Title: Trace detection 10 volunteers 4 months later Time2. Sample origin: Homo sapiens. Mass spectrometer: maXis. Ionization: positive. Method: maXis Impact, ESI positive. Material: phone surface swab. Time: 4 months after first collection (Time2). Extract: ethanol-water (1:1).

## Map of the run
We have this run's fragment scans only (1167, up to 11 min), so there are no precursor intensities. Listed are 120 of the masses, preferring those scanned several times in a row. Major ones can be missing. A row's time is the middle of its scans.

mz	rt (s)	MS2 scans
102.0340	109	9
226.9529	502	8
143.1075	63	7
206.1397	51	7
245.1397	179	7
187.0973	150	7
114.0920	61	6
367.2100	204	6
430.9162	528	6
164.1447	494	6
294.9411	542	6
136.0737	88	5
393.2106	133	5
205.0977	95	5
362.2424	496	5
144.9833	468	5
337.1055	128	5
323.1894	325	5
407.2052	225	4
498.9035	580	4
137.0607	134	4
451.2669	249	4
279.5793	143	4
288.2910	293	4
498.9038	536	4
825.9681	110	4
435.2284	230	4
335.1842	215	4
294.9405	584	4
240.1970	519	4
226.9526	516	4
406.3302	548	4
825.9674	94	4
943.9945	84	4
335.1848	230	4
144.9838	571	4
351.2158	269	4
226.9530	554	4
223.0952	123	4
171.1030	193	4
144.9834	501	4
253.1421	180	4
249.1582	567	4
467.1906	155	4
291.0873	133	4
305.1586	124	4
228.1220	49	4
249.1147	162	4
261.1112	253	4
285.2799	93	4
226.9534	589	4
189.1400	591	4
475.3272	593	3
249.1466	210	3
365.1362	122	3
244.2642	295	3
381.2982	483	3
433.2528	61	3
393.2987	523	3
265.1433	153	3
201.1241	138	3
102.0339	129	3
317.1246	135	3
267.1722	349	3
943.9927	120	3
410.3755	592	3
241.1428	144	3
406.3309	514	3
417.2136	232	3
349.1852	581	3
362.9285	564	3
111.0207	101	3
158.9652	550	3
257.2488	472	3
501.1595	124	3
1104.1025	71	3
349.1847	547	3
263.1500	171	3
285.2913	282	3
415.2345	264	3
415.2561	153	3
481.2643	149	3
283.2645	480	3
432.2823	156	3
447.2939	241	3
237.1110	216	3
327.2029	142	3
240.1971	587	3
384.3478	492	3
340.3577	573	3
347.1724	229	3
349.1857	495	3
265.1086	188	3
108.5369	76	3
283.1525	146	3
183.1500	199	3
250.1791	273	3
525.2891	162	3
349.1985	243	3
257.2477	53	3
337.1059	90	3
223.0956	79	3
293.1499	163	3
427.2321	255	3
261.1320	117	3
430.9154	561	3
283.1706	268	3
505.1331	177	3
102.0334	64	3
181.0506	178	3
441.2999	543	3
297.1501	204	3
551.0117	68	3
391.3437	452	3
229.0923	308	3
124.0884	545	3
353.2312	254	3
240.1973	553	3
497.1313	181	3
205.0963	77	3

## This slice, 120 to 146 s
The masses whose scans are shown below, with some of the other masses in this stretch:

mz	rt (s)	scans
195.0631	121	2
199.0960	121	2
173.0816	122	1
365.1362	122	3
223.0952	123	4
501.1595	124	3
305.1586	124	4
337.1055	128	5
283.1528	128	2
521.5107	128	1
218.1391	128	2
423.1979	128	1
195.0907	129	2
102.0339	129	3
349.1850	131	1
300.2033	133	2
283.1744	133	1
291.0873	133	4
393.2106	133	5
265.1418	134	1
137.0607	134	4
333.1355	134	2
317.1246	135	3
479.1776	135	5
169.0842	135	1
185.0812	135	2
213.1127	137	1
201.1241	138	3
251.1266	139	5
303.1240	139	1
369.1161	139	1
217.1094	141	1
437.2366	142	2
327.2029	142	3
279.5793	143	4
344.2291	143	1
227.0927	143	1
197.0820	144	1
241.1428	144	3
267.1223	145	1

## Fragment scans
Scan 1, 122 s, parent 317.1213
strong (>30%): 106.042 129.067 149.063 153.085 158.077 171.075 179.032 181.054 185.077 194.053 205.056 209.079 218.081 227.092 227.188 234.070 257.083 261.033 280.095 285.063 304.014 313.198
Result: Best ion formula, uncertain: C14H21O8+. The call may need more than this one scan. Much of the strong signal is not assigned to this ion.

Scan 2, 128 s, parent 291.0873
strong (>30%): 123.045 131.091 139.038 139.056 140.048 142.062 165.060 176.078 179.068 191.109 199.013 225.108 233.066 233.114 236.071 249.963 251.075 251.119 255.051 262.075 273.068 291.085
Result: Best ion formula, uncertain: C15H15O6+. Much of the strong signal is not assigned to this ion.

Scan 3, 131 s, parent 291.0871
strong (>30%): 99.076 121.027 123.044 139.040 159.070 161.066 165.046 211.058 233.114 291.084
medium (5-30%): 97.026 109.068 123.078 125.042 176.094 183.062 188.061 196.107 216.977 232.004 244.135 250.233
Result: Best ion formula, uncertain: C15H15O6+. This scan alone may not settle the call. Much of the strong signal is not assigned to this ion.

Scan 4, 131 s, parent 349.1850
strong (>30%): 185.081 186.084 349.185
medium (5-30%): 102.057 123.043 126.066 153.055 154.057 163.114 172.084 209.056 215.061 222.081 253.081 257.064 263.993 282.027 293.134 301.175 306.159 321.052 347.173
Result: Best ion formula, uncertain: C14H30NaO8+. This ion alone may not settle the call. Much of the strong signal is not assigned to this ion.

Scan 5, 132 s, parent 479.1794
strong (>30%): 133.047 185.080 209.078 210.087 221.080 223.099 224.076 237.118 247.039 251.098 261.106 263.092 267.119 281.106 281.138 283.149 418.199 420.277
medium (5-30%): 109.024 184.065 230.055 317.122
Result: Best ion formula, uncertain: C20H31O13+.

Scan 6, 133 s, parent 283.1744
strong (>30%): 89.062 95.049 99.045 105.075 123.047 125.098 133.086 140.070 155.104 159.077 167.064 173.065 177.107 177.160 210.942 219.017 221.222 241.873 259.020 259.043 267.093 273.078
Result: Best ion formula, uncertain: C12H27O7+. This scan alone may not settle the call. Much of the strong signal is not assigned to this ion.

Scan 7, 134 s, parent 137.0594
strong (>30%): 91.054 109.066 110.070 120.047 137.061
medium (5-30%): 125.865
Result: Best ion formula, uncertain: C8H9O2+. This scan alone may not settle the call.

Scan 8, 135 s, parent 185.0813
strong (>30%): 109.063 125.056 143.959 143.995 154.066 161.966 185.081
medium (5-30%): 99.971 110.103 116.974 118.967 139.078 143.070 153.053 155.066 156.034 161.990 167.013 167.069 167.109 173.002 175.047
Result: Best ion formula, uncertain: C9H13O4+. Much of the strong signal is not assigned to this ion.

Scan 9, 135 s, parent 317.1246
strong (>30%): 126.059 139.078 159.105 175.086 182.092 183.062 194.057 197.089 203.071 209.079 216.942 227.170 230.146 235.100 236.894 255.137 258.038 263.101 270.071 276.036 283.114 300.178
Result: Best ion formula, uncertain: C14H21O8+. This scan alone may not settle the call. Much of the strong signal is not assigned to this ion.

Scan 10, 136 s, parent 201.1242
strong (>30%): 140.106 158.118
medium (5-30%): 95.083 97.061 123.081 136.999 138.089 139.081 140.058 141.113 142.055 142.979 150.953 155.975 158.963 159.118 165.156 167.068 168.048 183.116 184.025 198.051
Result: Ion formula C9H17N2O3+; adduct and structure open. This scan alone may not settle the call.

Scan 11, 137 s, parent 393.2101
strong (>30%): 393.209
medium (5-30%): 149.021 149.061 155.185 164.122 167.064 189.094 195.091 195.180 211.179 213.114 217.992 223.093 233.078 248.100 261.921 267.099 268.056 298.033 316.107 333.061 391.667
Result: Best ion formula, uncertain: C16H34NaO9+. This ion alone may not settle the call.

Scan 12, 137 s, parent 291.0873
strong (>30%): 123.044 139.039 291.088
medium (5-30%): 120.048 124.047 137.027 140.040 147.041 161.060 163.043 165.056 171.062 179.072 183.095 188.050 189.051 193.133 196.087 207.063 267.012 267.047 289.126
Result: [M+H]+ of C15H14O6; a weak lead is epicatechin, Oc1cc(O)c2c(c1)OC(c1ccc(O)c(O)c1)C(O)C2 or something close to it. Confidence 0.52.
Assigned peaks:
  123.044 = C7H7O2+
  139.039 = C7H7O3+
  161.060 = C10H9O2+
  165.056 = C9H9O3+
  179.072 = C10H11O3+
  207.063 = C11H11O4+ (C4H4O2 lost)
  291.088 = precursor
Candidates for C15H14O6 [M+H]+, with the chance of each:
  epicatechin, Oc1cc(O)c2c(c1)OC(c1ccc(O)c(O)c1)C(O)C2, p=32%
  2-(2,3-dihydroxyphenyl)-3,4-dihydro-2H-chromene-3,5,7-triol, Oc1cc(O)c2c(c1)OC(c1cccc(O)c1O)C(O)C2, p=5%
  other, p=63%

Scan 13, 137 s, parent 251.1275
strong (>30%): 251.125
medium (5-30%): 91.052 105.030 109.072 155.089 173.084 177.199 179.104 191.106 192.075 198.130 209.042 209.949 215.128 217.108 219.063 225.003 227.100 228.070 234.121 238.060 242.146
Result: Ion formula C14H19O4+; adduct and structure open. Possibly formed in the source. Much of the strong signal is not assigned to this ion.

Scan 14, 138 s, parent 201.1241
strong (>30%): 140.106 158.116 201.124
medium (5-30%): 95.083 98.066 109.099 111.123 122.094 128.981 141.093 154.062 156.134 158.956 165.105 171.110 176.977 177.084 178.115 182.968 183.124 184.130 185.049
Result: Ion formula C9H17N2O3+; adduct and structure open. This scan alone may not settle the call.

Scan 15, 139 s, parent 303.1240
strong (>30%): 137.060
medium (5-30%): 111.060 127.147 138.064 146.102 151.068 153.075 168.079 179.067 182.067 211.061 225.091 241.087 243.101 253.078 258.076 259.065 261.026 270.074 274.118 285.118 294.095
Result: Best ion formula, uncertain: C17H19O5+. Confidence 0.80.
Assigned peaks:
  137.060 = C8H9O2+
  153.075 = C5H13O5+
  211.061 = C10H11O5+ (C7H8 lost)
  225.091 = C15H13O2+ (C2H6O3 lost)
  241.087 = C15H13O3+ (C2H6O2 lost)
  243.101 = C15H15O3+ (C2H4O2 lost)

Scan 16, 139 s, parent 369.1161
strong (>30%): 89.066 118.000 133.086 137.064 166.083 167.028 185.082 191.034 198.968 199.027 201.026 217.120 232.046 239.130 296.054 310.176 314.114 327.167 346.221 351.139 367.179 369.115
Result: Best ion formula, uncertain: C15H22NaO9+. This ion alone may not settle the call. Much of the strong signal is not assigned to this ion.

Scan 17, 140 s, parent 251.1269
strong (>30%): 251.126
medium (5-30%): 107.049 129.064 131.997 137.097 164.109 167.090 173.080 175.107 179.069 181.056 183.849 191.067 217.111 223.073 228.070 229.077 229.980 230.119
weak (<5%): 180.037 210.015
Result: Ion formula C14H19O4+; adduct and structure open. Possibly formed in the source.

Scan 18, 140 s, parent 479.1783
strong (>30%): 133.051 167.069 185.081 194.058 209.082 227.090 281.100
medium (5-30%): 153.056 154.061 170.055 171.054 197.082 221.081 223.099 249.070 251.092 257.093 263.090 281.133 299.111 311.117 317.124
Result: Likely Kelampayoside A, COc1cc(OC2OC(COC3OCC(O)(CO)C3O)C(O)C(O)C2O)cc(OC)c1OC or a close isomer (C20H30O13, [M+H]+). Confidence 0.82. Class: Organooxygen compounds.
Assigned peaks:
  133.051 = C5H9O4+
  153.056 = C8H9O3+
  167.069 = C9H11O3+
  185.081 = C9H13O4+
  197.082 = C10H13O4+
  209.082 = C11H13O4+
  221.081 = C12H13O4+
  227.090 = C11H15O5+
  251.092 = C13H15O5+
  257.093 = C19H13O+
  263.090 = C14H15O5+
  281.100 = C14H17O6+
  299.111 = C14H19O7+
  317.124 = C14H21O8+
Candidates for C20H30O13 [M+H]+, with the chance of each:
  Kelampayoside A, COc1cc(OC2OC(COC3OCC(O)(CO)C3O)C(O)C(O)C2O)cc(OC)c1OC, p=22%
  COc1cc(OC2OC(COC3OCC(O)C(O)C3O)C(O)C(O)C2O)cc(OC)c1OC, p=3%
  other, p=75%

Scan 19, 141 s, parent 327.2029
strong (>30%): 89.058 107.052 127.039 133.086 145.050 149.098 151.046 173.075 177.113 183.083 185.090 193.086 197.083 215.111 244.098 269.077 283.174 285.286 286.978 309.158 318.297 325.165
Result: Tentatively heptaethylene glycol, OCCOCCOCCOCCOCCOCCOCCO (C14H30O8, [M+H]+). Much of the strong signal is not assigned to this ion.

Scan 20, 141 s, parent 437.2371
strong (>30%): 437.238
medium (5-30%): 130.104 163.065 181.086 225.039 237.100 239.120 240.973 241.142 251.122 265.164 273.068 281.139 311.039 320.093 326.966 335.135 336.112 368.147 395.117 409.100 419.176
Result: Best ion formula, uncertain: C18H38NaO10+. This ion alone may not settle the call.

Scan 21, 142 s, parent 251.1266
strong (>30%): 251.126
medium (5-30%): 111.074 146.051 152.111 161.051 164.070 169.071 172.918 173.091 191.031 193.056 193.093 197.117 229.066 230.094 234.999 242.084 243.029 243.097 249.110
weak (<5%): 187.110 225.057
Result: Ion formula C14H19O4+; adduct and structure open. Possibly formed in the source.

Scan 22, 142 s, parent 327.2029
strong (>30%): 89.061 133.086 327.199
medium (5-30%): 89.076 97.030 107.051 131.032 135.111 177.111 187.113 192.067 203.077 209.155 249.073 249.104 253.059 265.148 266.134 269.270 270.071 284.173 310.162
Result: [M+H]+ of C14H30O8: heptaethylene glycol, OCCOCCOCCOCCOCCOCCOCCO. Much of the strong signal is not assigned to this ion.

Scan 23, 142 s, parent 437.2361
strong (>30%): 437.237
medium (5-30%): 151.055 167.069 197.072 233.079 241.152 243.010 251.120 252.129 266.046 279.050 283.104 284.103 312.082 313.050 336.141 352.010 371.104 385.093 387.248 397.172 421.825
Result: Best ion formula, uncertain: C18H38NaO10+. This ion alone may not settle the call. Much of the strong signal is not assigned to this ion.

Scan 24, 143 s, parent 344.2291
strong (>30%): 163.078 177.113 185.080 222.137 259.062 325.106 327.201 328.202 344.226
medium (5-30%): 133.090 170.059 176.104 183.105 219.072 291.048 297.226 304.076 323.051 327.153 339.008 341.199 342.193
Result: Elutes with scan 22, and the two masses fit one molecule, C14H30O8, as [M+H]+ there and [M+NH4]+ here. So this ion is probably C14H34NO8+.

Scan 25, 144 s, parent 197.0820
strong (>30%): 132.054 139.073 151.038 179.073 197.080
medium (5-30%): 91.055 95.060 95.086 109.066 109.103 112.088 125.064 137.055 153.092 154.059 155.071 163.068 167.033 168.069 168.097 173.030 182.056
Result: Best ion formula, uncertain: C10H13O4+.

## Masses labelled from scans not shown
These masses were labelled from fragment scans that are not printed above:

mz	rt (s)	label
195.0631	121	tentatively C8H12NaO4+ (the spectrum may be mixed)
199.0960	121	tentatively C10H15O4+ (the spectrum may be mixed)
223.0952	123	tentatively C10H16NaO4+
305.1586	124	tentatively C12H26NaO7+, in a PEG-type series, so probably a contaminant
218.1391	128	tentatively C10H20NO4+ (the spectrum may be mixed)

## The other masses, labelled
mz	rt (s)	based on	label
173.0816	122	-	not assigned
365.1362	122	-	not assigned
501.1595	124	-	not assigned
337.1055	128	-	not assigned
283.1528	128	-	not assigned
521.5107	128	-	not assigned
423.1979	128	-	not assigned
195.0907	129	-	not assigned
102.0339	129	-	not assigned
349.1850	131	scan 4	tentatively C14H30NaO8+ (the spectrum may be mixed), in a PEG-type series, so probably a contaminant
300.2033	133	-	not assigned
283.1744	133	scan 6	tentatively C12H27O7+ (the spectrum may be mixed)
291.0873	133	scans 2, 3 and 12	tentatively epicatechin or an isomer, C15H14O6 [M+H]+
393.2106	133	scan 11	tentatively C16H34NaO9+, in a PEG-type series, so probably a contaminant
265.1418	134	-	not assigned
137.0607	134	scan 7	tentatively C8H9O2+
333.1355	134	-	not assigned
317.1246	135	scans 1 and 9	tentatively C14H21O8+ (the spectrum may be mixed)
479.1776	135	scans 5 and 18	likely Kelampayoside A or an isomer, C20H30O13 [M+H]+
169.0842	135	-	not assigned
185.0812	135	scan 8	tentatively C9H13O4+ (the spectrum may be mixed)
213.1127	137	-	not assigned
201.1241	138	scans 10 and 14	probably C9H17N2O3+
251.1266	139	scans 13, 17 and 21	probably C14H19O4+ (the spectrum may be mixed)
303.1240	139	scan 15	tentatively C17H19O5+
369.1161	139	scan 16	tentatively C15H22NaO9+ (the spectrum may be mixed)
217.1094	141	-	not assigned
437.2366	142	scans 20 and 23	tentatively C18H38NaO10+, in a PEG-type series, so probably a contaminant
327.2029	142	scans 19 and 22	likely heptaethylene glycol, C14H30O8 [M+H]+ (the spectrum may be mixed), usually a lab contaminant
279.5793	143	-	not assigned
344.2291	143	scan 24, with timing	probably [M+NH4]+ of the molecule that gives 327.2029 (likely heptaethylene glycol), usually a lab contaminant
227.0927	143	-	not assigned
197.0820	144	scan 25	tentatively C10H13O4+
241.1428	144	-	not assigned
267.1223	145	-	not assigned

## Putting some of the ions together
- At 142 s, 2 masses probably come from one molecule, likely heptaethylene glycol (C14H30O8), usually a lab contaminant: 327.2029 [M+H]+ and 344.2291 [M+NH4]+.